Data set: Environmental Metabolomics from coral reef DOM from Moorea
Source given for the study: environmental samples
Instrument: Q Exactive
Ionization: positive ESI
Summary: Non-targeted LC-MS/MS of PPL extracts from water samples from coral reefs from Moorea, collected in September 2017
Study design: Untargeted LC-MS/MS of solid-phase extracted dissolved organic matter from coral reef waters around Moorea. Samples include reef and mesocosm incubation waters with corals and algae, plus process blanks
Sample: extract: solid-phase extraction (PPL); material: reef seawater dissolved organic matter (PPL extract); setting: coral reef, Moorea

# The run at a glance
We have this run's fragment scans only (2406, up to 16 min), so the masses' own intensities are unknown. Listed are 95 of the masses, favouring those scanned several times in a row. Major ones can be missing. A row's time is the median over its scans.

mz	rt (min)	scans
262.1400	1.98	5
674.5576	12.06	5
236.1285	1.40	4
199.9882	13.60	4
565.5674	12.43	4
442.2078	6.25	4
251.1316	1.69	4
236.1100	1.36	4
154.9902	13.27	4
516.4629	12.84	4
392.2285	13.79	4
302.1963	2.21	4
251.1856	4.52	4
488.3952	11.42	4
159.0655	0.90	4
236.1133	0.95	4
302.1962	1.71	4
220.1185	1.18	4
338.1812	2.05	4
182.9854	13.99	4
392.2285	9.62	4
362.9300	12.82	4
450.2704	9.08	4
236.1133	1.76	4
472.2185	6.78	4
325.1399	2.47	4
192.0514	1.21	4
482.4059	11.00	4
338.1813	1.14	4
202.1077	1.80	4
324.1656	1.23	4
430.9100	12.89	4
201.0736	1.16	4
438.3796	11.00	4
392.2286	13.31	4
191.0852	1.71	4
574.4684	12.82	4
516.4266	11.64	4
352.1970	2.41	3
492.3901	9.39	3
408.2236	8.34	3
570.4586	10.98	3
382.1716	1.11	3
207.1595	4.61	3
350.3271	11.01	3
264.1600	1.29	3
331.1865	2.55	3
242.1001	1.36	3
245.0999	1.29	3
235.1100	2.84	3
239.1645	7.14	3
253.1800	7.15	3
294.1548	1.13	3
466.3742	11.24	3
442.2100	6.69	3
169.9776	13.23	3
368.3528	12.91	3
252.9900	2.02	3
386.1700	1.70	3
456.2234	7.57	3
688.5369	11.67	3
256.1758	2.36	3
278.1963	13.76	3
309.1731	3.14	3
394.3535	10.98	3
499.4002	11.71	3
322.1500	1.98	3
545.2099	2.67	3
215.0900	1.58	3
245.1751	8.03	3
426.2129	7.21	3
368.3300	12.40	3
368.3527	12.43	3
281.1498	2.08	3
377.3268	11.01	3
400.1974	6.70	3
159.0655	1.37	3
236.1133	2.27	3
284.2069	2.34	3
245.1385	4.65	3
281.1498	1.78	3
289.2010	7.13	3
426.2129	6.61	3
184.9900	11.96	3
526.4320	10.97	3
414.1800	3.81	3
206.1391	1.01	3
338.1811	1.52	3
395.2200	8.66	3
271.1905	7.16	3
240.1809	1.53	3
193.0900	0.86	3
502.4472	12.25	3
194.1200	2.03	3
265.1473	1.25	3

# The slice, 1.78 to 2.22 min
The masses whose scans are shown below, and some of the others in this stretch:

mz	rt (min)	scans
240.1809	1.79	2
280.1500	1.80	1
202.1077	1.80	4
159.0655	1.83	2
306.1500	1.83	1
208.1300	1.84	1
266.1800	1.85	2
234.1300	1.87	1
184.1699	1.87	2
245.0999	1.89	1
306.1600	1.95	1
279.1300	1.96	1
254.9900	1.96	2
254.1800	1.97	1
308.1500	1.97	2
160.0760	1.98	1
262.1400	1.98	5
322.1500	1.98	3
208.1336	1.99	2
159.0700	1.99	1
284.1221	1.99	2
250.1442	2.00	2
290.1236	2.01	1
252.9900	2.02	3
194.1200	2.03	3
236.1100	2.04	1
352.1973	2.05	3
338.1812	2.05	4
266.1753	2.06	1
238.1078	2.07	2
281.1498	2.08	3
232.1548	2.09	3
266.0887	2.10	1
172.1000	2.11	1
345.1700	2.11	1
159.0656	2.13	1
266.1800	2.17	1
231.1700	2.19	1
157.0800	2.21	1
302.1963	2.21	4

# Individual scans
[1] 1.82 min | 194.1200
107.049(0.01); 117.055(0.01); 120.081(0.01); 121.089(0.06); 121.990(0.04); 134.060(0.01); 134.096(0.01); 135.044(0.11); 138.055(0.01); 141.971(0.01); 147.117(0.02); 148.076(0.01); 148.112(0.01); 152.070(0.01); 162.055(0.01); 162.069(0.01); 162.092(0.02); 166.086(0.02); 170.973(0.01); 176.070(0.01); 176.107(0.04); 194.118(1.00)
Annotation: Ion C11H16NO2+, likely [M+H]+ of C11H15NO2; structure open. (p = 0.81).
Peak assignments: 107.049 C7H7O+ (loss of C4H9NO) | 120.081 C8H10N+ (loss of C3H6O2) | 121.089 C8H11N+• | 134.060 C8H8NO+ (loss of C3H8O) | 134.096 C9H12N+ (loss of C2H4O2) | 135.044 C8H7O2+ (loss of C3H9N) | 138.055 C7H8NO2+ (loss of C4H8) | 148.076 C9H10NO+ (loss of C2H6O) | 148.112 C10H14N+ (loss of CH2O2) | 152.070 C8H10NO2+ (loss of C3H6) | 162.092 C10H12NO+ (loss of CH4O) | 166.086 C9H12NO2+ (loss of C2H4) | 176.107 C11H14NO+ (loss of H2O) | 194.118 C11H16NO2+ (precursor)

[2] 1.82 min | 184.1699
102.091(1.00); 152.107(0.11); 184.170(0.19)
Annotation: Ion C11H22NO+, likely [M+H]+ of C11H21NO; structure open. (p = 0.84).
Peak assignments: 102.091 C5H12NO+ (loss of C6H10) | 184.170 C11H22NO+ (precursor)

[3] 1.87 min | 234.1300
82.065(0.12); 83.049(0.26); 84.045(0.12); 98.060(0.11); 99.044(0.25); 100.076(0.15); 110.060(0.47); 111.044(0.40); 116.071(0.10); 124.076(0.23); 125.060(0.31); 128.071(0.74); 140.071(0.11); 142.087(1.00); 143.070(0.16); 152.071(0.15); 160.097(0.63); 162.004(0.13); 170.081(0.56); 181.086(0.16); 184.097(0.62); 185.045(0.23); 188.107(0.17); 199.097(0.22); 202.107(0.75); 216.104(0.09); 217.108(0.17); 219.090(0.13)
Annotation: By mass alone: 82.065 C5H8N+. No formula scored well. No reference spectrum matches.

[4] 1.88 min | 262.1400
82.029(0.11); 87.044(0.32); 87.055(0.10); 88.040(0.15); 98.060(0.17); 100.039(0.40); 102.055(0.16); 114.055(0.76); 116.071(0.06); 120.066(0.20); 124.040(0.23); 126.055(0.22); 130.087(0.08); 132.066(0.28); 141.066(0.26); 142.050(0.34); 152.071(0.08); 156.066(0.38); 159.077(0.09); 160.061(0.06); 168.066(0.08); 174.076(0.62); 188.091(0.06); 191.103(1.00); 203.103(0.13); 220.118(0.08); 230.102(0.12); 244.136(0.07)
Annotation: Candidate ion formulas, none certain: C10H20N3O5+, score 0.68. Top candidate: [M+H]+ of C10H19N3O5. If C10H20N3O5+: peaks explained: 220.118 C9H18NO5+, 203.103 C8H15N2O4+, 191.103 C7H15N2O4+, 174.076 C7H12NO4+, 168.066 C8H10NO3+, 160.061 C6H10NO4+, 159.077 C6H11N2O3+, 156.066 C7H10NO3+, 152.071 C8H10NO2+, 142.050 C6H8NO3+, 141.066 C6H9N2O2+, 132.066 C5H10NO3+, 130.087 C6H12NO2+, 126.055 C6H8NO2+, 124.040 C6H6NO2+, 120.066 C4H10NO3+, 116.071 C5H10NO2+, 114.055 C5H8NO2+, 102.055 C4H8NO2+, 100.039 C4H6NO2+, 98.060 C5H8NO+, 88.040 C3H6NO2+, 87.055 C3H7N2O+, 87.044 C4H7O2+, 82.029 C4H4NO+. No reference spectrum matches.

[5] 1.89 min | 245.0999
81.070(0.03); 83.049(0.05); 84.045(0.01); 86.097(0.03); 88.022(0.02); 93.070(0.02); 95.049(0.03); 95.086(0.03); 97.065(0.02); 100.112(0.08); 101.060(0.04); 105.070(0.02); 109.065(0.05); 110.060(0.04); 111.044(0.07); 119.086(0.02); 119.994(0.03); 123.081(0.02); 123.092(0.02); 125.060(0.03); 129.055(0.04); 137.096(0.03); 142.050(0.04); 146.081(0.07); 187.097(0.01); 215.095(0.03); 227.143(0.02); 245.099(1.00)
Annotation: By mass alone: 123.092 C7H11N2+, 119.086 C9H11+, 110.060 C6H8NO+, 109.065 C7H9O+, 105.070 C8H9+, 101.060 C5H9O2+, 95.086 C7H11+, 95.049 C6H7O+, 93.070 C7H9+, 86.097 C5H12N+, 84.045 C4H6NO+, 83.049 C5H7O+, 81.070 C6H9+. Commonly read as 86.097 (leucine or isoleucine immonium), 84.045 (glutamate or glutamine fragment), though other structures fit. No formula scored well. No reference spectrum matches.

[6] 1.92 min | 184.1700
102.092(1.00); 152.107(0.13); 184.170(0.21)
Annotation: Ion C11H22NO+, likely [M+H]+ of C11H21NO; structure open. (p = 0.85).
Peak assignments: 102.092 C5H12NO+ (loss of C6H10) | 184.170 C11H22NO+ (precursor)

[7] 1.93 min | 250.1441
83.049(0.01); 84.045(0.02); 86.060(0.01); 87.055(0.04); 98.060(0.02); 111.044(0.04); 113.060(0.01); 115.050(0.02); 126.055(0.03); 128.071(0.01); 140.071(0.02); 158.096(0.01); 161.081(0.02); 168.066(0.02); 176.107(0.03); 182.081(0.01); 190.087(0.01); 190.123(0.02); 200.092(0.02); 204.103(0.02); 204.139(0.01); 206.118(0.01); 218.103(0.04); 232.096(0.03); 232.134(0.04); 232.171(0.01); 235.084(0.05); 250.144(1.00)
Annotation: Ion formula C14H20NO3+; adduct and structure open. (p = 0.96).
Peak assignments: 83.049 C5H7O+ | 84.045 C4H6NO+ | 86.060 C4H8NO+ | 98.060 C5H8NO+ | 111.044 C6H7O2+ | 113.060 C6H9O2+ | 126.055 C6H8NO2+ | 128.071 C6H10NO2+ | 140.071 C7H10NO2+ | 158.096 C11H12N+ (loss of C3H8O3) | 168.066 C8H10NO3+ (loss of C6H10) | 176.107 C11H14NO+ (loss of C3H6O2) | 182.081 C9H12NO3+ (loss of C5H8) | 190.087 C11H12NO2+ (loss of C3H8O) | 190.123 C12H16NO+ (loss of C2H4O2) | 204.103 C12H14NO2+ (loss of C2H6O) | 204.139 C13H18NO+ (loss of CH2O2) | 206.118 C12H16NO2+ (loss of C2H4O) | 232.134 C14H18NO2+ (loss of H2O) | 250.144 C14H20NO3+ (precursor)

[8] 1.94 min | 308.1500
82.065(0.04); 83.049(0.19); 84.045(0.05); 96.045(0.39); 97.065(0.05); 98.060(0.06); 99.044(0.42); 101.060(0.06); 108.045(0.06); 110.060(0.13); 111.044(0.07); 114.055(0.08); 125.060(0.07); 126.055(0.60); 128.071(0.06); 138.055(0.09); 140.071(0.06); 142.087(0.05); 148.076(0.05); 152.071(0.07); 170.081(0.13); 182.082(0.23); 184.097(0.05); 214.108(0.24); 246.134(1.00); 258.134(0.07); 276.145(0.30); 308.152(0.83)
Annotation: Candidate ion formulas, none certain: C16H22NO5+, score 0.86. If C16H22NO5+: fragment formulas: 258.134 C12H20NO5+, 214.108 C10H16NO4+, 184.097 C9H14NO3+, 182.082 C9H12NO3+, 170.081 C8H12NO3+, 152.071 C8H10NO2+, 148.076 C9H10NO+, 142.087 C7H12NO2+, 140.071 C7H10NO2+, 138.055 C7H8NO2+, 128.071 C6H10NO2+, 126.055 C6H8NO2+, 125.060 C7H9O2+, 114.055 C5H8NO2+, 111.044 C6H7O2+, 110.060 C6H8NO+, 108.045 C6H6NO+, 101.060 C5H9O2+, 99.044 C5H7O2+, 98.060 C5H8NO+, 97.065 C6H9O+, 96.045 C5H6NO+, 84.045 C4H6NO+, 83.049 C5H7O+, 82.065 C5H8N+. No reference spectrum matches.

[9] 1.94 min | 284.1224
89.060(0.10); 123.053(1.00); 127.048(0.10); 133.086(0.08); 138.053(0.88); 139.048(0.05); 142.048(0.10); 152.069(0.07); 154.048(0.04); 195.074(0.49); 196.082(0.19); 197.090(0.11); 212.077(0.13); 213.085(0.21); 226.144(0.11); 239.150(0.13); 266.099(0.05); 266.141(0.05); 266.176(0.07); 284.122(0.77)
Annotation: By mass alone: 133.086 C6H13O3+, 89.060 C4H9O2+. Candidate ion formulas, none certain: C10H19N3NaO5+, score 0.09. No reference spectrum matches.

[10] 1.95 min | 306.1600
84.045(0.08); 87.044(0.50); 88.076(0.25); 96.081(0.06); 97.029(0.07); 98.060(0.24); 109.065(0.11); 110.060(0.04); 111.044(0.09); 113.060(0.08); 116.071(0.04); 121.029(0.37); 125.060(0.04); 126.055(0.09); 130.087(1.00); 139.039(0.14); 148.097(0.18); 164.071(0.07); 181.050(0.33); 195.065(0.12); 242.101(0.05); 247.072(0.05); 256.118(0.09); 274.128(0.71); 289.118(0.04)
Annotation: By mass alone: 148.097 C6H14NO3+, 130.087 C6H12NO2+, 111.044 C6H7O2+, 109.065 C7H9O+, 98.060 C5H8NO+, 97.029 C5H5O2+, 96.081 C6H10N+, 88.076 C4H10NO+, 87.044 C4H7O2+, 84.045 C4H6NO+. No formula scored well. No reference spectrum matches.

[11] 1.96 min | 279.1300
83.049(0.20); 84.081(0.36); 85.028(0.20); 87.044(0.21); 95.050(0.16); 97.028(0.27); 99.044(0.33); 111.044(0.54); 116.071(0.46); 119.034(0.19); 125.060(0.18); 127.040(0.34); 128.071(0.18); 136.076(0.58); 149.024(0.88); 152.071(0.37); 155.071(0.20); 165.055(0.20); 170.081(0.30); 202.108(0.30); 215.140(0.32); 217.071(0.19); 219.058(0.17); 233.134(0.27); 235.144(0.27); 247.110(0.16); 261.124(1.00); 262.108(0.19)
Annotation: By mass alone: 170.081 C8H12NO3+, 155.071 C8H11O3+, 152.071 C8H10NO2+, 136.076 C8H10NO+, 128.071 C6H10NO2+, 125.060 C7H9O2+, 119.034 C4H7O4+, 116.071 C5H10NO2+, 111.044 C6H7O2+, 99.044 C5H7O2+, 97.028 C5H5O2+, 87.044 C4H7O2+, 85.028 C4H5O2+, 84.081 C5H10N+, 83.049 C5H7O+. Commonly read as 136.076 (tyrosine immonium), 84.081 (lysine or pipecolate immonium), though other structures fit. No formula scored well. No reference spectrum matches.

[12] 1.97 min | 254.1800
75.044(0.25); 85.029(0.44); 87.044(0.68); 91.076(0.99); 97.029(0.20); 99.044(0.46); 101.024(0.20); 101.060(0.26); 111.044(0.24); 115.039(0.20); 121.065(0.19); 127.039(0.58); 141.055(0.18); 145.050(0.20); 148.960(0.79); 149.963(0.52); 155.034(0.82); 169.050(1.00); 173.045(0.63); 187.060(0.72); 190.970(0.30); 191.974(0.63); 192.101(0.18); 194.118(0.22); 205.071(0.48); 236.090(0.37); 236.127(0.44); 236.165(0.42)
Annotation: By mass alone: 91.076 C4H11O2+. No formula scored well. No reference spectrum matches.

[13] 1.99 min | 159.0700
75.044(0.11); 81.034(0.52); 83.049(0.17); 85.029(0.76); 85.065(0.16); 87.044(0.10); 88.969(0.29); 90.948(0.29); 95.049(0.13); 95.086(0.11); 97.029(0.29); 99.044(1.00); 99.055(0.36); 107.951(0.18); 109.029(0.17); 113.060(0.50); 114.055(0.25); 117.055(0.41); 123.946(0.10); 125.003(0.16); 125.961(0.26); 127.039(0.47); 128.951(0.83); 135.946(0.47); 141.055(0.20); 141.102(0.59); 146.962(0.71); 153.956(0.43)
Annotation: Reads as inorganic or metal-containing ion. A better scan would help confirm this. (p = 0.78)

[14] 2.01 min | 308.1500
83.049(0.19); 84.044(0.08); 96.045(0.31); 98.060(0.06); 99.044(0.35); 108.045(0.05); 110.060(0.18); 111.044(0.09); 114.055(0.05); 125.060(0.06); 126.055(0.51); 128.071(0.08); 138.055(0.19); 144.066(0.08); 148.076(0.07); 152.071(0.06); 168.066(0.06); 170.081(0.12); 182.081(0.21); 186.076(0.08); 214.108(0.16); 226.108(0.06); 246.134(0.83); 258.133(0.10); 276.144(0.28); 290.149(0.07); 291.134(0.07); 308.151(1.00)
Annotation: Candidate ion formulas, none certain: C16H22NO5+, score 0.71. If C16H22NO5+: peaks explained: 258.133 C12H20NO5+, 226.108 C11H16NO4+, 214.108 C10H16NO4+, 186.076 C8H12NO4+, 182.081 C9H12NO3+, 170.081 C8H12NO3+, 168.066 C8H10NO3+, 152.071 C8H10NO2+, 148.076 C9H10NO+, 144.066 C6H10NO3+, 138.055 C7H8NO2+, 128.071 C6H10NO2+, 126.055 C6H8NO2+, 125.060 C7H9O2+, 114.055 C5H8NO2+, 111.044 C6H7O2+, 110.060 C6H8NO+, 108.045 C6H6NO+, 99.044 C5H7O2+, 98.060 C5H8NO+, 96.045 C5H6NO+, 84.044 C4H6NO+, 83.049 C5H7O+. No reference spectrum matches.

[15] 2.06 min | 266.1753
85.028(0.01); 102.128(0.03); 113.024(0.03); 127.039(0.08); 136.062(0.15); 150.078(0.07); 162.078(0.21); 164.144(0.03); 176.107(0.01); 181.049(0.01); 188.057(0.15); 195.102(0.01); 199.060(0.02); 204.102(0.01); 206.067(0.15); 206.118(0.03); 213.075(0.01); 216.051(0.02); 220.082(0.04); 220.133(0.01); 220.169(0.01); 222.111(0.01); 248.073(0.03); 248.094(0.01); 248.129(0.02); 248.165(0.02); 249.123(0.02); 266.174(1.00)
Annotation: Tentative composition C15H24NO3+. A better scan would help confirm this.

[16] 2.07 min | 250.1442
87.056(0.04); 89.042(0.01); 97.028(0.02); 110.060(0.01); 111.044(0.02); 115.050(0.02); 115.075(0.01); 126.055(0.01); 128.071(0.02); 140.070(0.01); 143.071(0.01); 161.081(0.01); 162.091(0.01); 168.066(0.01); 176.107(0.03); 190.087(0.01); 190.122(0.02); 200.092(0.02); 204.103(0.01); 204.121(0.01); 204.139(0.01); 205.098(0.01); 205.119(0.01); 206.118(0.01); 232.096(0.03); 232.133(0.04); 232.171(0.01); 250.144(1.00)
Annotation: Ion formula C14H20NO3+; adduct and structure open. (p = 0.92).
Peak assignments: 97.028 C5H5O2+ | 110.060 C6H8NO+ | 111.044 C6H7O2+ | 115.075 C6H11O2+ | 126.055 C6H8NO2+ | 128.071 C6H10NO2+ | 140.070 C7H10NO2+ | 143.071 C7H11O3+ | 162.091 C10H12NO+ (loss of C4H8O2) | 168.066 C8H10NO3+ (loss of C6H10) | 176.107 C11H14NO+ (loss of C3H6O2) | 190.087 C11H12NO2+ (loss of C3H8O) | 190.122 C12H16NO+ (loss of C2H4O2) | 204.103 C12H14NO2+ (loss of C2H6O) | 204.139 C13H18NO+ (loss of CH2O2) | 206.118 C12H16NO2+ (loss of C2H4O) | 232.133 C14H18NO2+ (loss of H2O) | 250.144 C14H20NO3+ (precursor)

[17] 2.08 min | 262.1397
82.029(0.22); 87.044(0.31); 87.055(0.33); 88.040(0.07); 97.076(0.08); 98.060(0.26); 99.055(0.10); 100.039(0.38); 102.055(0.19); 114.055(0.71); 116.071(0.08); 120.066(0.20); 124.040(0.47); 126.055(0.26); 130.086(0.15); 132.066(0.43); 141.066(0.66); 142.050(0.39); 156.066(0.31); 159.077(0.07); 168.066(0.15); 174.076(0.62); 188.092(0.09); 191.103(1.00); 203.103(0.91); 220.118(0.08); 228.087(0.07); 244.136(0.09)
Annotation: By mass alone: 174.076 C7H12NO4+, 168.066 C8H10NO3+, 159.077 C6H11N2O3+, 156.066 C7H10NO3+, 142.050 C6H8NO3+, 141.066 C6H9N2O2+, 132.066 C5H10NO3+, 130.086 C6H12NO2+, 126.055 C6H8NO2+, 124.040 C6H6NO2+, 120.066 C4H10NO3+, 116.071 C5H10NO2+, 114.055 C5H8NO2+, 102.055 C4H8NO2+, 100.039 C4H6NO2+, 99.055 C4H7N2O+, 98.060 C5H8NO+, 97.076 C5H9N2+, 88.040 C3H6NO2+, 87.055 C3H7N2O+, 87.044 C4H7O2+, 82.029 C4H4NO+. Candidate ion formulas, none certain: C10H20N3O5+, score 0.34. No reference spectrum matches.

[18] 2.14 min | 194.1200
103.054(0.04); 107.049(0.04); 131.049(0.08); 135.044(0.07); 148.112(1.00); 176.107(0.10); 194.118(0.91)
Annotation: Ion C11H16NO2+, likely [M+H]+ of C11H15NO2; structure open. (p = 0.87).
Peak assignments: 103.054 C8H7+ (loss of C3H9NO2) | 107.049 C7H7O+ (loss of C4H9NO) | 131.049 C9H7O+ | 135.044 C8H7O2+ (loss of C3H9N) | 148.112 C10H14N+ (loss of CH2O2) | 176.107 C11H14NO+ (loss of H2O) | 194.118 C11H16NO2+ (precursor)

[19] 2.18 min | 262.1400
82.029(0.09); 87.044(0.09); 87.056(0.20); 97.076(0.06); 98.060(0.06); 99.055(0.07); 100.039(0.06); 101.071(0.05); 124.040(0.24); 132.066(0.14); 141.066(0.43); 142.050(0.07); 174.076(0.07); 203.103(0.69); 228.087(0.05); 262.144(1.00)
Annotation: By mass alone: 174.076 C7H12NO4+, 142.050 C6H8NO3+, 141.066 C6H9N2O2+, 132.066 C5H10NO3+, 124.040 C6H6NO2+, 101.071 C4H9N2O+, 100.039 C4H6NO2+, 99.055 C4H7N2O+, 98.060 C5H8NO+, 97.076 C5H9N2+, 87.056 C3H7N2O+, 87.044 C4H7O2+, 82.029 C4H4NO+. No formula scored well. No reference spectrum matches.

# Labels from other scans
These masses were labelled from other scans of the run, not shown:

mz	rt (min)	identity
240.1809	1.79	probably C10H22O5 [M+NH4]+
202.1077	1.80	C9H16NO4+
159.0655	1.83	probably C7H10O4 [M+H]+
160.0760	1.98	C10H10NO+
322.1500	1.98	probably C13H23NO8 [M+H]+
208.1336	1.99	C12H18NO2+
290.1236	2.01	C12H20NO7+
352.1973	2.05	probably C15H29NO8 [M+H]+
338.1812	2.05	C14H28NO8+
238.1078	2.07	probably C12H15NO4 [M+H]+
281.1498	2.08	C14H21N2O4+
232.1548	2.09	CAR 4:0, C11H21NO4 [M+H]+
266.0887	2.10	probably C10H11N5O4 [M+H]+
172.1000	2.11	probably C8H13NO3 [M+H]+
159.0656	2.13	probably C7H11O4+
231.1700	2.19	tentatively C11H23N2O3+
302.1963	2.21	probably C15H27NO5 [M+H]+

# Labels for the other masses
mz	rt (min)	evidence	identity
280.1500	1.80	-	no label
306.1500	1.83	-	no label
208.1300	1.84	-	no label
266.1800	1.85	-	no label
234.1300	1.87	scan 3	no label
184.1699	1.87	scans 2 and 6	probably C11H21NO [M+H]+
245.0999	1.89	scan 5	no label
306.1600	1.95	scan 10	no label
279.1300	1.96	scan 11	no label
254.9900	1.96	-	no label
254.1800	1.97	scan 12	no label
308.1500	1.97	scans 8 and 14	no label
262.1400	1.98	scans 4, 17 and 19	no label
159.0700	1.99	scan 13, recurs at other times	probably an inorganic or metal-containing ion (perhaps background, or a peak's tail)
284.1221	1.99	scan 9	no label
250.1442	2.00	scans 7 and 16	C14H20NO3+
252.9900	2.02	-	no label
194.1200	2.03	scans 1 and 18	probably C11H15NO2 [M+H]+
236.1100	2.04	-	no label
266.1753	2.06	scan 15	tentatively C15H24NO3+
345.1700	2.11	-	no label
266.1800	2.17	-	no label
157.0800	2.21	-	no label